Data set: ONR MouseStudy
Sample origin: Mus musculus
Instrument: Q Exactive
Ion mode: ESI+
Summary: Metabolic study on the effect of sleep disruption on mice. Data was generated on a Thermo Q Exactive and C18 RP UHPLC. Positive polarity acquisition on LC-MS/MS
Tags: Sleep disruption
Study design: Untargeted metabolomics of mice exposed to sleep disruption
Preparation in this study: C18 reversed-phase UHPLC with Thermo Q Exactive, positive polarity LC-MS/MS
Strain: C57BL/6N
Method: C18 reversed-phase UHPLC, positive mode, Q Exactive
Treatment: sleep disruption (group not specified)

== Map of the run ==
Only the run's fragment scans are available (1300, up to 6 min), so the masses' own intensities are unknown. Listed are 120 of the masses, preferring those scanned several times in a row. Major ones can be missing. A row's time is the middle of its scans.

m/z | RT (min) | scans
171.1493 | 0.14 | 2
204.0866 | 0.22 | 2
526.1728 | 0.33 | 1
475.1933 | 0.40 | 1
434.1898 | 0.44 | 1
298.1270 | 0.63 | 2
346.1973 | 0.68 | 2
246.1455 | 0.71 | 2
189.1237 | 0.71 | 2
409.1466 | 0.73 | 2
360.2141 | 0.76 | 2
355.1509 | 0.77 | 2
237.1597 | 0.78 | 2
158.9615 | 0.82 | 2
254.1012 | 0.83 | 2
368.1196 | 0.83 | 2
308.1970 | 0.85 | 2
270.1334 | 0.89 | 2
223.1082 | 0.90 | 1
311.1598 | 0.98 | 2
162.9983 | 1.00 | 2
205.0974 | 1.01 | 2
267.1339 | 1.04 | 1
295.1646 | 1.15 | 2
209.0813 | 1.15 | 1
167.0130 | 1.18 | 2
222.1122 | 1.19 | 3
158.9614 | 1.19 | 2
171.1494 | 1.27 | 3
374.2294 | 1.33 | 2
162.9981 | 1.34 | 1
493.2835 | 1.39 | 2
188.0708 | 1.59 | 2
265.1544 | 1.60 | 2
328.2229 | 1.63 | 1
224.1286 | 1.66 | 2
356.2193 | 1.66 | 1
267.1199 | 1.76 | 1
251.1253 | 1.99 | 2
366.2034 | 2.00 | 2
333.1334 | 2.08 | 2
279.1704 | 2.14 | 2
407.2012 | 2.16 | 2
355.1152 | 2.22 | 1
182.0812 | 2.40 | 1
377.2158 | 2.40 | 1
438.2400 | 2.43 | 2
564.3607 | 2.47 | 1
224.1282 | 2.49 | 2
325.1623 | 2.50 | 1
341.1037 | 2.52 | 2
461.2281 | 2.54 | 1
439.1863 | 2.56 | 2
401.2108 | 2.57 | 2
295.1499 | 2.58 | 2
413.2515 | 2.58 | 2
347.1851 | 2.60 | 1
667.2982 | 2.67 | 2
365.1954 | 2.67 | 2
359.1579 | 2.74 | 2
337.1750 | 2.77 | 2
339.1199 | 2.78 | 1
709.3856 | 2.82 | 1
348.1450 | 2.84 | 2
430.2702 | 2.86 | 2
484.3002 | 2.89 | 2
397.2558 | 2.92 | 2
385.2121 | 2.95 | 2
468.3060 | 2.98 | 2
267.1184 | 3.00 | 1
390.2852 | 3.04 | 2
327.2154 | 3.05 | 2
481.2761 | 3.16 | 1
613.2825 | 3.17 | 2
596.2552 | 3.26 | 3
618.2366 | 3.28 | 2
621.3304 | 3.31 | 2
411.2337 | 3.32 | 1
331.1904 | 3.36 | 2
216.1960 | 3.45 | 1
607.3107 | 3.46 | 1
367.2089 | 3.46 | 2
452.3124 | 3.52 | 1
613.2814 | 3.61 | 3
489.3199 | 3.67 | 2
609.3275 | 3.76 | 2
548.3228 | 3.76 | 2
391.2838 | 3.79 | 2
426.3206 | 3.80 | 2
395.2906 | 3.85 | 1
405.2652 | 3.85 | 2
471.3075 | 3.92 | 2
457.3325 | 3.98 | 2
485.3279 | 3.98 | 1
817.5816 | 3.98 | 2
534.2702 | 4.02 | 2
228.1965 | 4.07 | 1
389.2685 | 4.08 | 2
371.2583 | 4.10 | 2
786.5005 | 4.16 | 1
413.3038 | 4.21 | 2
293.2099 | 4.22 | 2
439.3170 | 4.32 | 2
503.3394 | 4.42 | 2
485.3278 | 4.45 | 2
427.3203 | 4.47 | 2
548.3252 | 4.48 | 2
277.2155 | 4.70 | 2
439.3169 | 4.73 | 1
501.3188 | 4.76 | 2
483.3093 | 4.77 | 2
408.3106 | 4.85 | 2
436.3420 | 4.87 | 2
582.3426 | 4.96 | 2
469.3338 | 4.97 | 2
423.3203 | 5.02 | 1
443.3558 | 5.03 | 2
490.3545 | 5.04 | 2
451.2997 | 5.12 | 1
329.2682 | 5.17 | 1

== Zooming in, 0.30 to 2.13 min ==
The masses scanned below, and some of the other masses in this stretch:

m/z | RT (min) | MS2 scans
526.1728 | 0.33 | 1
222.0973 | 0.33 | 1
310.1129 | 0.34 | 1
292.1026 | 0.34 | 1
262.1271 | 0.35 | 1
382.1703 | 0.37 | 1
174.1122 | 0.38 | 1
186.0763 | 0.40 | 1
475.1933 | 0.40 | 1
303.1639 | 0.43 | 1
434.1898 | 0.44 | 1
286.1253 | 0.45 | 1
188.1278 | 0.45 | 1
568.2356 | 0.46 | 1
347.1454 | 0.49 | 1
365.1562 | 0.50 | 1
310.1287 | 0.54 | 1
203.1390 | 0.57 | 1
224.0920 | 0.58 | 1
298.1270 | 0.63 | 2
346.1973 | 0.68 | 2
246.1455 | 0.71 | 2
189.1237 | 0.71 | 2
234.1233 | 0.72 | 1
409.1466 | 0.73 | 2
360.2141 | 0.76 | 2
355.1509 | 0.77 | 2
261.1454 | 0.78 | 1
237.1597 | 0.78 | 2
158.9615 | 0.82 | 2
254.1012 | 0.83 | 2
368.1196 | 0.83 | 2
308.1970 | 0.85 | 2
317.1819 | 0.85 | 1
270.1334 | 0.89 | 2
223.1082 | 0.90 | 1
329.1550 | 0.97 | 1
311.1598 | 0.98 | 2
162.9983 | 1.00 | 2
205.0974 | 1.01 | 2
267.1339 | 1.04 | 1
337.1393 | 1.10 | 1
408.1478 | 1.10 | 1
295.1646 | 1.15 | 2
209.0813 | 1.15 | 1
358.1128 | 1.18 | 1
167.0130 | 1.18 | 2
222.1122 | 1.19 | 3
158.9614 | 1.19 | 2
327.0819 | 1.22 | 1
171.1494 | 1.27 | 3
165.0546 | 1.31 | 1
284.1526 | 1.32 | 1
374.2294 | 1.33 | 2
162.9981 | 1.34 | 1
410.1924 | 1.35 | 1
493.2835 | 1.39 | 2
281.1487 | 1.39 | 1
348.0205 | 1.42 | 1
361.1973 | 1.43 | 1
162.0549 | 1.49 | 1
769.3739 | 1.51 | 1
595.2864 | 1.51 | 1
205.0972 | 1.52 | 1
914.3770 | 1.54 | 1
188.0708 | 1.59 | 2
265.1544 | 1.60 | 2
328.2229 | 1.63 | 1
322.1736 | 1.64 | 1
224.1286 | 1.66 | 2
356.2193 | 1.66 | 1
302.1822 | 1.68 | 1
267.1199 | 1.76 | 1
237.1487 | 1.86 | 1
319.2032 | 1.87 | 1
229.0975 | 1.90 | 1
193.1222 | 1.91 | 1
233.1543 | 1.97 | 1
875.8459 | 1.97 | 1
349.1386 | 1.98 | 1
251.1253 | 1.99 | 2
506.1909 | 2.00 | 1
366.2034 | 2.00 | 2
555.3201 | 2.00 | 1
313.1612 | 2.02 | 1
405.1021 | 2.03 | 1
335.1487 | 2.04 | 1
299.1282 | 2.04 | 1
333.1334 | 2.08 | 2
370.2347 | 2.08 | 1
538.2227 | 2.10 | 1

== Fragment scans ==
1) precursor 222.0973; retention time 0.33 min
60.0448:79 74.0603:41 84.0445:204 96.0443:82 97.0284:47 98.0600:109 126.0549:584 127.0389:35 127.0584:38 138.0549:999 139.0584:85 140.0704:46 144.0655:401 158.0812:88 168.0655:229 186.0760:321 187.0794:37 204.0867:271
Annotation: Putatively N-acetylglucosamine (C8H15NO6, [M+H]+): CC(=O)NC1C(O)OC(CO)C(O)C1O The isomer N-Acetyl-D-Mannosamine (CC(=O)NC(C=O)C(O)C(O)C(O)CO) fits about as well. Belongs to Organic oxygen compounds > Organooxygen compounds.
Assigned peaks:
m/z 60.0448 C2H6NO+
m/z 84.0445 C4H6NO+
m/z 96.0443 C5H6NO+
m/z 97.0284 C5H5O2+
m/z 98.0600 C5H8NO+
m/z 126.0549 C6H8NO2+
m/z 127.0389 C6H7O3+
m/z 138.0549 C7H8NO2+
m/z 144.0655 C6H10NO3+
m/z 168.0655 C8H10NO3+
m/z 186.0760 C8H12NO4+
m/z 204.0867 C8H14NO5+

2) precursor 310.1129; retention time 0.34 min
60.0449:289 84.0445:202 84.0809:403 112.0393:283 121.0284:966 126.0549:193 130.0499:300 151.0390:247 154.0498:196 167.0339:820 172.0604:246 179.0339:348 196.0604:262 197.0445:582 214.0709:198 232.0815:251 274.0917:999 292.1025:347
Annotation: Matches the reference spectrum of N-acetylneuraminate. Formula C11H19NO9, ion [M+H]+, structure N(C(C)=O)C1C(O)CC(O)(C(=O)O)OC1C(O)C(O)CO. Ambiguous: Aceneuramic acid (CC(=O)NC(C(O)CC(=O)C(=O)O)C(O)C(O)C(O)CO) fits too. Belongs to Organooxygen compounds.
Assigned peaks:
m/z 60.0449 C2H6NO+
m/z 84.0445 C4H6NO+
m/z 112.0393 C5H6NO2+
m/z 121.0284 C7H5O2+
m/z 126.0549 C6H8NO2+
m/z 130.0499 C5H8NO3+
m/z 151.0390 C8H7O3+
m/z 154.0498 C7H8NO3+
m/z 167.0339 C8H7O4+
m/z 172.0604 C7H10NO4+
m/z 179.0339 C9H7O4+
m/z 196.0604 C9H10NO4+
m/z 197.0445 C9H9O5+
m/z 214.0709 C9H12NO5+
m/z 232.0815 C9H14NO6+
m/z 274.0917 C11H16NO7+
m/z 292.1025 C11H18NO8+

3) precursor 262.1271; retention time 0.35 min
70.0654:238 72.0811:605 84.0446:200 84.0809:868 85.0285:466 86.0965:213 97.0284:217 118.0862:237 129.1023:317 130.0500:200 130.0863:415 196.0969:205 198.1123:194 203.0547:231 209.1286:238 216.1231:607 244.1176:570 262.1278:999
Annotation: Lipid: CAR 4:1;O2 (C11H19NO6, [M+H]+).
Assigned peaks:
m/z 70.0654 C4H8N+
m/z 72.0811 C4H10N+
m/z 84.0446 C4H6NO+
m/z 84.0809 C5H10N+
m/z 85.0285 C4H5O2+
m/z 86.0965 C5H12N+
m/z 97.0284 C5H5O2+
m/z 118.0862 C5H12NO2+
m/z 130.0500 C5H8NO3+
m/z 130.0863 C6H12NO2+
m/z 196.0969 C10H14NO3+
m/z 198.1123 C10H16NO3+
m/z 203.0547 C8H11O6+
m/z 216.1231 C10H18NO4+
m/z 244.1176 C11H18NO5+
m/z 262.1278 C11H20NO6+ precursor

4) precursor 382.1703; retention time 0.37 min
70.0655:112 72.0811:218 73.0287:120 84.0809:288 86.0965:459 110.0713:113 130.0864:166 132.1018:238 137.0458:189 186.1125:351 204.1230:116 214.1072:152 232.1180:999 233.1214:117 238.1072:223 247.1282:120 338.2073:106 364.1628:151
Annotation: C15H28NO10+; most likely C15H27NO10 as [M+H]+. No structure assigned. Estimated probability 0.94. Likely class: Carboxylic acids and derivatives.
Assigned peaks:
m/z 70.0655 C4H8N+
m/z 72.0811 C4H10N+
m/z 73.0287 C3H5O2+
m/z 84.0809 C5H10N+
m/z 86.0965 C5H12N+
m/z 130.0864 C6H12NO2+
m/z 132.1018 C6H14NO2+
m/z 186.1125 C9H16NO3+
m/z 204.1230 C9H18NO4+
m/z 214.1072 C10H16NO4+
m/z 232.1180 C10H18NO5+
m/z 238.1072 C12H16NO4+

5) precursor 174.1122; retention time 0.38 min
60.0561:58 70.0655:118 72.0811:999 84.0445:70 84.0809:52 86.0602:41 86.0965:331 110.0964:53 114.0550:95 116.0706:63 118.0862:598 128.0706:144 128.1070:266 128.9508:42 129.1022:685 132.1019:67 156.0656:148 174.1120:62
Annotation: C8H16NO3+; most likely C8H15NO3 as [M+H]+. No structure assigned. Estimated probability 0.98. Likely class: Carboxylic acids and derivatives.
Assigned peaks:
m/z 70.0655 C4H8N+
m/z 72.0811 C4H10N+
m/z 84.0445 C4H6NO+
m/z 84.0809 C5H10N+
m/z 86.0602 C4H8NO+
m/z 86.0965 C5H12N+
m/z 110.0964 C7H12N+
m/z 114.0550 C5H8NO2+
m/z 116.0706 C5H10NO2+
m/z 118.0862 C5H12NO2+
m/z 128.0706 C6H10NO2+
m/z 128.1070 C7H14NO+
m/z 132.1019 C6H14NO2+
m/z 174.1120 C8H16NO3+ precursor

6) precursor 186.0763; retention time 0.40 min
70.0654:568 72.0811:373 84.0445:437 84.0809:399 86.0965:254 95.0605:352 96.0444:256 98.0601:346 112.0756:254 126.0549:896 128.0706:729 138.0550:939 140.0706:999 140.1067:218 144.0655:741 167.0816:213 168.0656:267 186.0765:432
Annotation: Elutes with scan 1, and the two masses fit one molecule, C8H15NO6, as [M+H]+ there and [M+H-2H2O]+ here. That would make the ion C8H12NO4+.
Assigned peaks:
m/z 70.0654 C4H8N+
m/z 72.0811 C4H10N+
m/z 84.0445 C4H6NO+
m/z 84.0809 C5H10N+
m/z 86.0965 C5H12N+
m/z 96.0444 C5H6NO+
m/z 98.0601 C5H8NO+
m/z 112.0756 C6H10NO+
m/z 126.0549 C6H8NO2+
m/z 128.0706 C6H10NO2+
m/z 138.0550 C7H8NO2+
m/z 140.0706 C7H10NO2+
m/z 144.0655 C6H10NO3+
m/z 168.0656 C8H10NO3+
m/z 186.0765 C8H12NO4+ precursor

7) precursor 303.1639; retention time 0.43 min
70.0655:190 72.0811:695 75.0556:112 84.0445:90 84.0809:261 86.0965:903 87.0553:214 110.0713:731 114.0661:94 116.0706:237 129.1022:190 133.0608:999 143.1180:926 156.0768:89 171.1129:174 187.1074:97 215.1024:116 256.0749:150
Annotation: C12H23N4O5+; most likely C12H22N4O5 as [M+H]+. No structure assigned. Estimated probability 0.97. Likely class: Polypeptides.
Assigned peaks:
m/z 70.0655 C4H8N+
m/z 72.0811 C4H10N+
m/z 75.0556 C2H7N2O+
m/z 84.0445 C4H6NO+
m/z 84.0809 C5H10N+
m/z 86.0965 C5H12N+
m/z 87.0553 C3H7N2O+
m/z 110.0713 C5H8N3+
m/z 114.0661 C4H8N3O+
m/z 116.0706 C5H10NO2+
m/z 129.1022 C6H13N2O+
m/z 133.0608 C4H9N2O3+
m/z 143.1180 C7H15N2O+
m/z 156.0768 C6H10N3O2+
m/z 171.1129 C8H15N2O2+
m/z 187.1074 C8H15N2O3+
m/z 215.1024 C9H15N2O4+

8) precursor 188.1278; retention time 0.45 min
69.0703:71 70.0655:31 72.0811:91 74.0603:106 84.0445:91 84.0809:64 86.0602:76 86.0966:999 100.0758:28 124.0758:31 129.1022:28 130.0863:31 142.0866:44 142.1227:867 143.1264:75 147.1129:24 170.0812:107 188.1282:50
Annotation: Level 3: related to the [M+H]+ ion of Gly-Ile, CCC(C)C(NC(=O)CN)C(=O)O, with +CH -N (-0.9952 Da). That gives C9H17NO3 ([M+H]+). The scaffold is a hypothesis.
Assigned peaks:
m/z 69.0703 C5H9+
m/z 70.0655 C4H8N+
m/z 72.0811 C4H10N+
m/z 74.0603 C3H8NO+
m/z 84.0445 C4H6NO+
m/z 84.0809 C5H10N+
m/z 86.0602 C4H8NO+
m/z 86.0966 C5H12N+
m/z 130.0863 C6H12NO2+
m/z 142.1227 C8H16NO+
m/z 188.1282 C9H18NO3+ precursor

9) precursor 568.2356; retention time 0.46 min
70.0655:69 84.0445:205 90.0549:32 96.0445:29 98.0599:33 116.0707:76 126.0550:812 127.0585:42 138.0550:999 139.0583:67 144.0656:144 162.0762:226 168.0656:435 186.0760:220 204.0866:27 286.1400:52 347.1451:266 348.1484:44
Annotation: C22H38N3O14+; most likely C22H37N3O14 as [M+H]+. No structure assigned. Estimated probability 0.98. Likely class: Organooxygen compounds.
Possible structures for C22H37N3O14 [M+H]+ (probability):
(NAG)(NAM)-A, CC(=O)NC1C(OC2C(CO)OC(O)C(NC(C)=O)C2OC(C)C(=O)NC(C)C(=O)O)OC(CO)C(O)C1O 11%
CC(=O)NC1C(O)OC(CO)C(OC2OC(CO)C(O)C(OC(C)C(=O)NC(C)C(=O)O)C2NC(C)=O)C1O (in silico) 5%
not listed 84%
Assigned peaks:
m/z 70.0655 C4H8N+
m/z 84.0445 C4H6NO+
m/z 116.0707 C5H10NO2+
m/z 126.0550 C6H8NO2+
m/z 138.0550 C7H8NO2+
m/z 144.0656 C6H10NO3+
m/z 162.0762 C6H12NO4+
m/z 168.0656 C8H10NO3+
m/z 186.0760 C8H12NO4+
m/z 286.1400 C12H20N3O5+
m/z 347.1451 C14H23N2O8+

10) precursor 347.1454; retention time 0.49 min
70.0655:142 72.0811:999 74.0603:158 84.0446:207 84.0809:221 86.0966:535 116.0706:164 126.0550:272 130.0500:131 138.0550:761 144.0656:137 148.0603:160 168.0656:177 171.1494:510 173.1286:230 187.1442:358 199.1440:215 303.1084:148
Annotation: C14H23N2O8+; most likely C14H22N2O8 as [M+H]+. No structure assigned. Estimated probability 0.82.
Assigned peaks:
m/z 70.0655 C4H8N+
m/z 72.0811 C4H10N+
m/z 74.0603 C3H8NO+
m/z 84.0446 C4H6NO+
m/z 84.0809 C5H10N+
m/z 86.0966 C5H12N+
m/z 116.0706 C5H10NO2+
m/z 126.0550 C6H8NO2+
m/z 130.0500 C5H8NO3+
m/z 138.0550 C7H8NO2+
m/z 144.0656 C6H10NO3+
m/z 148.0603 C5H10NO4+
m/z 168.0656 C8H10NO3+
m/z 171.1494 C9H19N2O+
m/z 173.1286 C8H17N2O2+
m/z 187.1442 C9H19N2O2+
m/z 199.1440 C10H19N2O2+
m/z 303.1084 C13H19O8+

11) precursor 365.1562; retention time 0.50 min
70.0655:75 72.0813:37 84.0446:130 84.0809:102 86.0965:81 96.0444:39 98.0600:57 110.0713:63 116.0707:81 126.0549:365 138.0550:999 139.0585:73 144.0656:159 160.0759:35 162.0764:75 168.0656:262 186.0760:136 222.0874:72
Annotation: C14H25N2O9+; most likely C14H24N2O9 as [M+H]+. No structure assigned. Estimated probability 0.98. Likely class: Organooxygen compounds.
Assigned peaks:
m/z 70.0655 C4H8N+
m/z 84.0446 C4H6NO+
m/z 84.0809 C5H10N+
m/z 86.0965 C5H12N+
m/z 98.0600 C5H8NO+
m/z 116.0707 C5H10NO2+
m/z 126.0549 C6H8NO2+
m/z 138.0550 C7H8NO2+
m/z 144.0656 C6H10NO3+
m/z 162.0764 C6H12NO4+
m/z 168.0656 C8H10NO3+
m/z 186.0760 C8H12NO4+

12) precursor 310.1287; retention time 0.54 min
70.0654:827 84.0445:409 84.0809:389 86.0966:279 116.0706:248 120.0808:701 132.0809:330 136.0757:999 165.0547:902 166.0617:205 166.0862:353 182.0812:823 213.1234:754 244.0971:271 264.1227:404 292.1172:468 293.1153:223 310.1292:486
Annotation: Composition C15H20NO6+; not identified further. Estimated probability 0.99. Likely class: Carboxylic acids and derivatives.
Assigned peaks:
m/z 70.0654 C4H8N+
m/z 84.0445 C4H6NO+
m/z 84.0809 C5H10N+
m/z 86.0966 C5H12N+
m/z 116.0706 C5H10NO2+
m/z 120.0808 C8H10N+
m/z 132.0809 C9H10N+
m/z 136.0757 C8H10NO+
m/z 165.0547 C9H9O3+
m/z 166.0617 C9H10O3+•
m/z 166.0862 C9H12NO2+
m/z 182.0812 C9H12NO3+
m/z 244.0971 C14H14NO3+
m/z 264.1227 C14H18NO4+
m/z 292.1172 C15H18NO5+
m/z 310.1292 C15H20NO6+ precursor

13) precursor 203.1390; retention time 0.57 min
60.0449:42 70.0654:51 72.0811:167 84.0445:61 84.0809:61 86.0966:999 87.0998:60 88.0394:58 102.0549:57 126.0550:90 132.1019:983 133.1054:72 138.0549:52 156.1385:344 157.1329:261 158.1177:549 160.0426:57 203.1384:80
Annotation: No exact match. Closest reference: Gly-Ile, CCC(C)C(NC(=O)CN)C(=O)O ([M+H]+ 189.1234), shifted by +14.0157 (+CH2). Formula C9H18N2O3, [M+H]+. The scaffold is a hypothesis.
Assigned peaks:
m/z 60.0449 C2H6NO+
m/z 70.0654 C4H8N+
m/z 72.0811 C4H10N+
m/z 84.0445 C4H6NO+
m/z 84.0809 C5H10N+
m/z 86.0966 C5H12N+
m/z 88.0394 C3H6NO2+
m/z 102.0549 C4H8NO2+
m/z 132.1019 C6H14NO2+
m/z 157.1329 C8H17N2O+
m/z 158.1177 C8H16NO2+
m/z 203.1384 C9H19N2O3+ precursor

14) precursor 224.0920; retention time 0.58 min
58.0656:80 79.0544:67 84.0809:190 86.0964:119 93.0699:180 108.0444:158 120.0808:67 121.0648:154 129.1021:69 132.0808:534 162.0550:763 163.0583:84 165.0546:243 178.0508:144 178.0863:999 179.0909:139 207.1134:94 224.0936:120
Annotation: C11H14NO4+; most likely C11H13NO4 as [M+H]+. No structure assigned. Estimated probability 0.96. Likely class: Carboxylic acids and derivatives.
Assigned peaks:
m/z 58.0656 C3H8N+
m/z 79.0544 C6H7+
m/z 84.0809 C5H10N+
m/z 93.0699 C7H9+
m/z 108.0444 C6H6NO+
m/z 120.0808 C8H10N+
m/z 121.0648 C8H9O+
m/z 132.0808 C9H10N+
m/z 162.0550 C9H8NO2+
m/z 165.0546 C9H9O3+
m/z 178.0508 C9H8NO3+
m/z 178.0863 C10H12NO2+
m/z 224.0936 C11H14NO4+ precursor

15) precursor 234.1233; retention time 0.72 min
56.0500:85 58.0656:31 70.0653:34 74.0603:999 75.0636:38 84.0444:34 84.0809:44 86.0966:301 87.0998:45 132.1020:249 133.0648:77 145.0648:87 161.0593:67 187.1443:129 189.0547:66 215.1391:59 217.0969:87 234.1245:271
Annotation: Composition C12H16N3O2+; not identified further. This scan alone may not settle the call. Estimated probability 0.96.
Assigned peaks:
m/z 56.0500 C3H6N+
m/z 74.0603 C3H8NO+
m/z 84.0809 C5H10N+
m/z 86.0966 C5H12N+
m/z 133.0648 C9H9O+
m/z 145.0648 C10H9O+
m/z 161.0593 C10H9O2+
m/z 217.0969 C12H13N2O2+
m/z 234.1245 C12H16N3O2+ precursor

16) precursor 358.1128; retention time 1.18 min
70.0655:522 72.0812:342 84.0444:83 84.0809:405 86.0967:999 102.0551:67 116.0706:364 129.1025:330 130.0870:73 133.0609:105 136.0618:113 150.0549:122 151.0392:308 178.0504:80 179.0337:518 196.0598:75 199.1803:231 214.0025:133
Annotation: Composition C15H20NO9+; not identified further. Estimated probability 0.91.
Assigned peaks:
m/z 70.0655 C4H8N+
m/z 72.0812 C4H10N+
m/z 84.0444 C4H6NO+
m/z 84.0809 C5H10N+
m/z 86.0967 C5H12N+
m/z 102.0551 C4H8NO2+
m/z 116.0706 C5H10NO2+
m/z 130.0870 C6H12NO2+
m/z 150.0549 C8H8NO2+
m/z 151.0392 C8H7O3+
m/z 178.0504 C9H8NO3+
m/z 179.0337 C9H7O4+
m/z 196.0598 C9H10NO4+

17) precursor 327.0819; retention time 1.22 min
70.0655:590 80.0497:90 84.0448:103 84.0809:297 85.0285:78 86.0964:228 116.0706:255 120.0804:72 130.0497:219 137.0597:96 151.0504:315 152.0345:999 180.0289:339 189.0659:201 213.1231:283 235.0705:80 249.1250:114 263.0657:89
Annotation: C13H15N2O8+; most likely C13H14N2O8 as [M+H]+. No structure assigned. Estimated probability 0.96. Likely class: Carboxylic acids and derivatives.
Assigned peaks:
m/z 70.0655 C4H8N+
m/z 80.0497 C5H6N+
m/z 84.0448 C4H6NO+
m/z 84.0809 C5H10N+
m/z 85.0285 C4H5O2+
m/z 116.0706 C5H10NO2+
m/z 120.0804 C8H10N+
m/z 130.0497 C5H8NO3+
m/z 137.0597 C8H9O2+
m/z 151.0504 C7H7N2O2+
m/z 152.0345 C7H6NO3+
m/z 180.0289 C8H6NO4+
m/z 189.0659 C10H9N2O2+
m/z 235.0705 C11H11N2O4+
m/z 263.0657 C12H11N2O5+

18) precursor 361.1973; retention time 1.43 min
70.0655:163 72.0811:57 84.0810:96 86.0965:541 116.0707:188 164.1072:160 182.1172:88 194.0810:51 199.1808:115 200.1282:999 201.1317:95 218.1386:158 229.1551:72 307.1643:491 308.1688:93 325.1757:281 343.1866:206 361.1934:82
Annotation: C16H29N2O7+; most likely C16H28N2O7 as [M+H]+. No structure assigned. Estimated probability 0.89. Likely class: Carboxylic acids and derivatives.
Assigned peaks:
m/z 70.0655 C4H8N+
m/z 72.0811 C4H10N+
m/z 84.0810 C5H10N+
m/z 86.0965 C5H12N+
m/z 116.0707 C5H10NO2+
m/z 164.1072 C10H14NO+
m/z 182.1172 C10H16NO2+
m/z 194.0810 C10H12NO3+
m/z 199.1808 C11H23N2O+
m/z 200.1282 C10H18NO3+
m/z 218.1386 C10H20NO4+
m/z 229.1551 C11H21N2O3+
m/z 307.1643 C16H23N2O4+
m/z 325.1757 C16H25N2O5+
m/z 343.1866 C16H27N2O6+
m/z 361.1934 C16H29N2O7+ precursor

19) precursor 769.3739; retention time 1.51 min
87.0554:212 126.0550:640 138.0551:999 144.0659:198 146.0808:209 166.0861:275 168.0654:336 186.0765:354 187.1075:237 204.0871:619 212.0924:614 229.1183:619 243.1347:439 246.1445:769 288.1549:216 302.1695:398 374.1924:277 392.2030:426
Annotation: Fragments with one fitting formula: 146.0808 C6H12NO3+, 144.0659 C6H10NO3+, 87.0554 C3H7N2O+.

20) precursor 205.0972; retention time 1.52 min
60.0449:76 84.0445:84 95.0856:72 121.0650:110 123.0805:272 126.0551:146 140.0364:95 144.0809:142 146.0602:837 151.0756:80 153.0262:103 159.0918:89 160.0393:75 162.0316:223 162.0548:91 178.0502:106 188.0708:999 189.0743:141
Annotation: Composition C11H13N2O2+; not identified further. Estimated probability 1.00.
Assigned peaks:
m/z 60.0449 C2H6NO+
m/z 84.0445 C4H6NO+
m/z 95.0856 C7H11+
m/z 121.0650 C8H9O+
m/z 123.0805 C8H11O+
m/z 126.0551 C6H8NO2+
m/z 144.0809 C10H10N+
m/z 146.0602 C9H8NO+
m/z 151.0756 C9H11O2+
m/z 159.0918 C10H11N2+
m/z 160.0393 C9H6NO2+
m/z 162.0548 C9H8NO2+
m/z 188.0708 C11H10NO2+

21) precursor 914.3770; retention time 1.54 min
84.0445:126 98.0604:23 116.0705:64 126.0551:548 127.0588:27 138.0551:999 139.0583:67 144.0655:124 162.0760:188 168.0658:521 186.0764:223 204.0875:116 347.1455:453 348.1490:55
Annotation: Fragments with one fitting formula: 168.0658 C8H10NO3+, 144.0655 C6H10NO3+, 126.0551 C6H8NO2+, 116.0705 C5H10NO2+, 84.0445 C4H6NO+.

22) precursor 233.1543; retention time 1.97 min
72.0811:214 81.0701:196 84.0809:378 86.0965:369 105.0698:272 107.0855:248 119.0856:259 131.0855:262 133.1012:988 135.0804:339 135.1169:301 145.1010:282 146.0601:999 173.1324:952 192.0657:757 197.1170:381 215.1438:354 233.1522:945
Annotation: Losses from the precursor: H2O to 215.1438, C2H4O2 to 173.1324. Fragments with one fitting formula: 173.1324 C13H17+, 145.1010 C11H13+, 135.1169 C10H15+, 131.0855 C10H11+, 119.0856 C9H11+, 107.0855 C8H11+, 105.0698 C8H9+, 86.0965 C5H12N+, 84.0809 C5H10N+, 81.0701 C6H9+, 72.0811 C4H10N+. Possible markers: 86.0965 (leucine or isoleucine immonium), 84.0809 (lysine or pipecolate immonium).

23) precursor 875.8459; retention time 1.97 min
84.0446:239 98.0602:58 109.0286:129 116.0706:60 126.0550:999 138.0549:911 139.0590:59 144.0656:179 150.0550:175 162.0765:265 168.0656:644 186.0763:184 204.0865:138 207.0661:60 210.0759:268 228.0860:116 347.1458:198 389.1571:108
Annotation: Fragments with one fitting formula: 144.0656 C6H10NO3+, 116.0706 C5H10NO2+, 109.0286 C6H5O2+, 98.0602 C5H8NO+, 84.0446 C4H6NO+. Possible markers: 84.0446 (glutamate or glutamine fragment).

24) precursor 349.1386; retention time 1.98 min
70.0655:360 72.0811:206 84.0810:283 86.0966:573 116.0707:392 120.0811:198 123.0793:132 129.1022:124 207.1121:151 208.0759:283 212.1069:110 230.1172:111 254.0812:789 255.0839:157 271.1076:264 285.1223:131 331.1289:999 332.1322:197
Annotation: Formula candidates: C17H21N2O6+ 0.88. The first would be C17H20N2O6 as [M+H]+. Under C17H21N2O6+: peaks explained: 331.1289 C17H19N2O5+, 285.1223 C16H17N2O3+, 271.1076 C15H15N2O3+, 254.0812 C15H12NO3+, 230.1172 C14H16NO2+, 212.1069 C14H14NO+, 208.0759 C14H10NO+, 207.1121 C11H15N2O2+, 129.1022 C6H13N2O+, 120.0811 C8H10N+, 116.0707 C5H10NO2+, 86.0966 C5H12N+, 84.0810 C5H10N+, 72.0811 C4H10N+, 70.0655 C4H8N+. Losses from the precursor: H2O to 331.1289, CH2O2 + H2O to 285.1223.

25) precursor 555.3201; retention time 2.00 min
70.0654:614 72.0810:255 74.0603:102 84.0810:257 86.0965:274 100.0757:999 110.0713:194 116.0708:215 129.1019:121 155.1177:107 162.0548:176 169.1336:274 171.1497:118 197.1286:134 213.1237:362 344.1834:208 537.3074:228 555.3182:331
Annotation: C30H43N4O6+; most likely C30H42N4O6 as [M+H]+. No structure assigned. This scan alone may not settle the call. Estimated probability 0.85.
Assigned peaks:
m/z 70.0654 C4H8N+
m/z 72.0810 C4H10N+
m/z 74.0603 C3H8NO+
m/z 84.0810 C5H10N+
m/z 86.0965 C5H12N+
m/z 100.0757 C5H10NO+
m/z 110.0713 C5H8N3+
m/z 116.0708 C5H10NO2+
m/z 129.1019 C6H13N2O+
m/z 155.1177 C8H15N2O+
m/z 162.0548 C9H8NO2+
m/z 169.1336 C9H17N2O+
m/z 171.1497 C9H19N2O+
m/z 197.1286 C10H17N2O2+
m/z 213.1237 C10H17N2O3+
m/z 344.1834 C15H26N3O6+
m/z 537.3074 C30H41N4O5+
m/z 555.3182 C30H43N4O6+ precursor

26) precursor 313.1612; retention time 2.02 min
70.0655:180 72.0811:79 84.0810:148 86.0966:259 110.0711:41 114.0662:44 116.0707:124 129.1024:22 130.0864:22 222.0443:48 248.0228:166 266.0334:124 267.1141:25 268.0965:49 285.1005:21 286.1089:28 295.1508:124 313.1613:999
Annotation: Losses from the precursor: H2O to 295.1508. Fragments with one fitting formula: 130.0864 C6H12NO2+, 129.1024 C6H13N2O+, 116.0707 C5H10NO2+, 110.0711 C5H8N3+, 86.0966 C5H12N+, 84.0810 C5H10N+, 72.0811 C4H10N+, 70.0655 C4H8N+. Possible markers: 110.0711 (histidine immonium), 86.0966 (leucine or isoleucine immonium), 84.0810 (lysine or pipecolate immonium).

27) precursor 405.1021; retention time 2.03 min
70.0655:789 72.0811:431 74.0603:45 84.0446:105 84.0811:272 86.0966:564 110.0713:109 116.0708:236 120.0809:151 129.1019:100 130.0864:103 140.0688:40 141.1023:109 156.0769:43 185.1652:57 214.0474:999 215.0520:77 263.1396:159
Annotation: Formula candidates: C21H17N4O3S+ 0.10. Fragments with one fitting formula: 130.0864 C6H12NO2+, 120.0809 C8H10N+, 116.0708 C5H10NO2+, 86.0966 C5H12N+, 84.0811 C5H10N+, 84.0446 C4H6NO+, 72.0811 C4H10N+, 70.0655 C4H8N+. Possible markers: 120.0809 (phenylalanine immonium), 86.0966 (leucine or isoleucine immonium), 84.0811 (lysine or pipecolate immonium).

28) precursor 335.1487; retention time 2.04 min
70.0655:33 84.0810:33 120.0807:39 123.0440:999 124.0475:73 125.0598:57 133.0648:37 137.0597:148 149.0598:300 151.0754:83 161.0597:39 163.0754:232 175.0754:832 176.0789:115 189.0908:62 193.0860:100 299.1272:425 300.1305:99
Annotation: C18H23O6+; most likely C18H22O6 as [M+H]+. No structure assigned. Estimated probability 0.95.
Assigned peaks:
m/z 123.0440 C7H7O2+
m/z 125.0598 C7H9O2+
m/z 137.0597 C8H9O2+
m/z 149.0598 C9H9O2+
m/z 151.0754 C9H11O2+
m/z 163.0754 C10H11O2+
m/z 175.0754 C11H11O2+
m/z 189.0908 C12H13O2+
m/z 193.0860 C11H13O3+
m/z 299.1272 C18H19O4+

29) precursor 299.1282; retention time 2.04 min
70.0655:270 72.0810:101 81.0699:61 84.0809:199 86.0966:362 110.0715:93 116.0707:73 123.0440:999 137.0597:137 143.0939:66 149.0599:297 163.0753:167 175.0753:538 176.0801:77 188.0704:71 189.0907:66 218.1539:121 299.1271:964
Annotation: Appears at about the same time as scan 28, and the two masses fit one molecule, C18H22O6, as [M+H]+ there and [M+H-2H2O]+ here. Going by this scan only: Fragments with one fitting formula: 116.0707 C5H10NO2+, 86.0966 C5H12N+, 84.0809 C5H10N+, 81.0699 C6H9+, 72.0810 C4H10N+, 70.0655 C4H8N+. Possible markers: 86.0966 (leucine or isoleucine immonium), 84.0809 (lysine or pipecolate immonium), 70.0655 (proline immonium).

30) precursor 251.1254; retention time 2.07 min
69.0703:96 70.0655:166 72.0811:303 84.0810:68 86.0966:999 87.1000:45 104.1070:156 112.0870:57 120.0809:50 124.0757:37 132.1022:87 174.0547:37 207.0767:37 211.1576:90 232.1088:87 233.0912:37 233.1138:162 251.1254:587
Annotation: Losses from the precursor: H2O to 233.1138. Fragments with one fitting formula: 132.1022 C6H14NO2+, 120.0809 C8H10N+, 104.1070 C5H14NO+, 86.0966 C5H12N+, 84.0810 C5H10N+, 72.0811 C4H10N+, 70.0655 C4H8N+, 69.0703 C5H9+. Possible markers: 104.1070 (choline), 86.0966 (leucine or isoleucine immonium), 70.0655 (proline immonium).

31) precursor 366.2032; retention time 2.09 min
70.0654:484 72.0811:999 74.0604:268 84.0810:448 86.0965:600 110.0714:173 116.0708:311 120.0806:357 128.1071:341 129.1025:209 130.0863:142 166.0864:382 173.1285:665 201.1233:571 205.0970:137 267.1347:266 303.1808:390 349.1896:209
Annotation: Tentatively Ser-Ile-Phe, CCC(C)C(NC(=O)C(N)CO)C(=O)NC(Cc1ccccc1)C(=O)O or a related isomer (C18H27N3O5, [M+H]+). Estimated probability 0.51. Likely class: Polypeptides.
Assigned peaks:
m/z 70.0654 C4H8N+
m/z 72.0811 C4H10N+
m/z 74.0604 C3H8NO+
m/z 84.0810 C5H10N+
m/z 86.0965 C5H12N+
m/z 110.0714 C5H8N3+
m/z 116.0708 C5H10NO2+
m/z 120.0806 C8H10N+
m/z 128.1071 C7H14NO+
m/z 129.1025 C6H13N2O+
m/z 130.0863 C6H12NO2+
m/z 166.0864 C9H12NO2+
m/z 173.1285 C8H17N2O2+
m/z 201.1233 C9H17N2O3+
m/z 205.0970 C11H13N2O2+
m/z 267.1347 C13H19N2O4+

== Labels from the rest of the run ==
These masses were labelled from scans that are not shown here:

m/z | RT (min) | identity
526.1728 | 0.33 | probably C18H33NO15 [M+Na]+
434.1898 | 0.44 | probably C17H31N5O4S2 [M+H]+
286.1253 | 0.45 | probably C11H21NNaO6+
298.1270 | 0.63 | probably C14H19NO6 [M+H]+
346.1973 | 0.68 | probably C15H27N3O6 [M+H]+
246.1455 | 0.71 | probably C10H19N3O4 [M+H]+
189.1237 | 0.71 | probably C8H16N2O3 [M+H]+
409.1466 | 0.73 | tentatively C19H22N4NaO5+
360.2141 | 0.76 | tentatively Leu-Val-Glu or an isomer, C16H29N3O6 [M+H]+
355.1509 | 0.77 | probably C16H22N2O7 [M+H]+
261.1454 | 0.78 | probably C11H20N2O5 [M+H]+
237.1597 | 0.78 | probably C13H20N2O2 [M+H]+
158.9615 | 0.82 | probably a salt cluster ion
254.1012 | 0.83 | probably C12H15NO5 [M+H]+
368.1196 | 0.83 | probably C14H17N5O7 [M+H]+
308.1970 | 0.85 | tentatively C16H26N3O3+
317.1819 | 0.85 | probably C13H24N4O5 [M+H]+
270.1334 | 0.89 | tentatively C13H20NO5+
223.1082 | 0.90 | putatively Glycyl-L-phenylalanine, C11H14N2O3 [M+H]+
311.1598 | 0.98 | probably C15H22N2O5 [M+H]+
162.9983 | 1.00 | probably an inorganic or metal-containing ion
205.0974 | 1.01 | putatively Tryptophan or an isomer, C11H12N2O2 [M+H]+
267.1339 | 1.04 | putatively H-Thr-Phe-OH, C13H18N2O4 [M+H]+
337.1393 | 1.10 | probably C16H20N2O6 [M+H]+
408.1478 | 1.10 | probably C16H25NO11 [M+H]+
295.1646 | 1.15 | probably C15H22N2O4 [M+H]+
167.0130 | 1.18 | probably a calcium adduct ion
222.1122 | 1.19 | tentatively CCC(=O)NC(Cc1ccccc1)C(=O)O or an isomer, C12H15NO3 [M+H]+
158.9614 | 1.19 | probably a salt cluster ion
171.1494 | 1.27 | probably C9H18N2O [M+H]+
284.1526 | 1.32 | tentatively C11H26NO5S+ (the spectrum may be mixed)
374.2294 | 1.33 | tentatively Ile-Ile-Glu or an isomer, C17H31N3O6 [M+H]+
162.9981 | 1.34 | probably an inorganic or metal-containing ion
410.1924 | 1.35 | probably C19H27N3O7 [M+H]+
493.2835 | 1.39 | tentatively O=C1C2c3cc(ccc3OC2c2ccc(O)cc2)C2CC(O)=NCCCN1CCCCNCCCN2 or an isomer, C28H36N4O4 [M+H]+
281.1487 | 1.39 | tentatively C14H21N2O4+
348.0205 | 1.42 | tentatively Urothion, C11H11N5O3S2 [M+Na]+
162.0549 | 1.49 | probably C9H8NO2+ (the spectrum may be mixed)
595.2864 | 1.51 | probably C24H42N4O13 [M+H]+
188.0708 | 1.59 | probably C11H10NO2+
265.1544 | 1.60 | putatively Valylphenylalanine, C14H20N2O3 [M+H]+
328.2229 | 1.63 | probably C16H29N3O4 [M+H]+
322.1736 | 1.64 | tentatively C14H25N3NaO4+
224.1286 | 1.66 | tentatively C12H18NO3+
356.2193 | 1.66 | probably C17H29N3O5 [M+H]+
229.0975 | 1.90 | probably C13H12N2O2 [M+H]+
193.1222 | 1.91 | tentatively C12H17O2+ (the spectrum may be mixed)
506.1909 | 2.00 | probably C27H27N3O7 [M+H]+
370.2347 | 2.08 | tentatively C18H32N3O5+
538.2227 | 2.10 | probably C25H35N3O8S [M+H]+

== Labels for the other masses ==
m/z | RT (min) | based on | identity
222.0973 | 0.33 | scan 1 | putatively N-acetylglucosamine or an isomer, C8H15NO6 [M+H]+
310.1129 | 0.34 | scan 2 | putatively N-acetylneuraminate or an isomer, C11H19NO9 [M+H]+
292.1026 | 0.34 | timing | probably [M+H-H2O]+ of the molecule that gives 310.1129 (putatively N-acetylneuraminate or an isomer)
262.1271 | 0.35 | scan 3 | CAR 4:1;O2, C11H19NO6 [M+H]+
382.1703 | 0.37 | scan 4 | probably C15H27NO10 [M+H]+
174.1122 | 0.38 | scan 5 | probably C8H15NO3 [M+H]+
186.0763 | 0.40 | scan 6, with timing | probably [M+H-2H2O]+ of the molecule that gives 222.0973 (putatively N-acetylglucosamine or an isomer)
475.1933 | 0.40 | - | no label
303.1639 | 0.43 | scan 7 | probably C12H22N4O5 [M+H]+
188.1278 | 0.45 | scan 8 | probably C9H17NO3 [M+H]+
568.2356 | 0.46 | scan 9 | probably C22H37N3O14 [M+H]+
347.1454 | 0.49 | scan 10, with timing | probably [M+H-H2O]+ of the molecule that gives 365.1562 (C14H24N2O9)
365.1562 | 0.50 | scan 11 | probably C14H24N2O9 [M+H]+
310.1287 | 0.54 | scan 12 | C15H20NO6+
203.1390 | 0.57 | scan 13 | probably C9H18N2O3 [M+H]+
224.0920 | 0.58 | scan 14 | probably C11H13NO4 [M+H]+
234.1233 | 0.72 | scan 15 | probably C12H16N3O2+
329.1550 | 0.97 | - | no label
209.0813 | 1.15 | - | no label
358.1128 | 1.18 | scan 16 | C15H20NO9+
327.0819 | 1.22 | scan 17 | probably C13H14N2O8 [M+H]+
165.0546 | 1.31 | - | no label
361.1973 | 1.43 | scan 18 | probably C16H28N2O7 [M+H]+
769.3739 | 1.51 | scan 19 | no label
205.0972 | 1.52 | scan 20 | C11H13N2O2+
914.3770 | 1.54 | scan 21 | no label
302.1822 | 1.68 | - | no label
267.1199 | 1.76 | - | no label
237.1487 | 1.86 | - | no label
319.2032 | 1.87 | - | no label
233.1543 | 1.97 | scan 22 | no label
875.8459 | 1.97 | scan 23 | no label
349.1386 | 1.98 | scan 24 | no label
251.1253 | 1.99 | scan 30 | no label
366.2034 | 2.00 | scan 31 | tentatively Ser-Ile-Phe or an isomer, C18H27N3O5 [M+H]+
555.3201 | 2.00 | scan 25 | probably C30H42N4O6 [M+H]+
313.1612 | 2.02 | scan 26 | no label
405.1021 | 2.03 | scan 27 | no label
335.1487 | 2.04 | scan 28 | probably C18H22O6 [M+H]+
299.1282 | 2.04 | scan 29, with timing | probably [M+H-2H2O]+ of the molecule that gives 335.1487 (C18H22O6)
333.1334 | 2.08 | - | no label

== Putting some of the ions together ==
- At 0.33 min, 2 masses probably come from one molecule, putatively N-acetylglucosamine or an isomer (C8H15NO6): 222.0973 [M+H]+ and 186.0763 [M+H-2H2O]+.
- At 0.34 min, 2 masses probably come from one molecule, putatively N-acetylneuraminate or an isomer (C11H19NO9): 310.1129 [M+H]+ and 292.1026 [M+H-H2O]+.
- At 0.50 min, 2 masses probably come from one molecule, C14H24N2O9: 365.1562 [M+H]+ and 347.1454 [M+H-H2O]+.
- At 2.04 min, 2 masses probably come from one molecule, C18H22O6: 335.1487 [M+H]+ and 299.1282 [M+H-2H2O]+.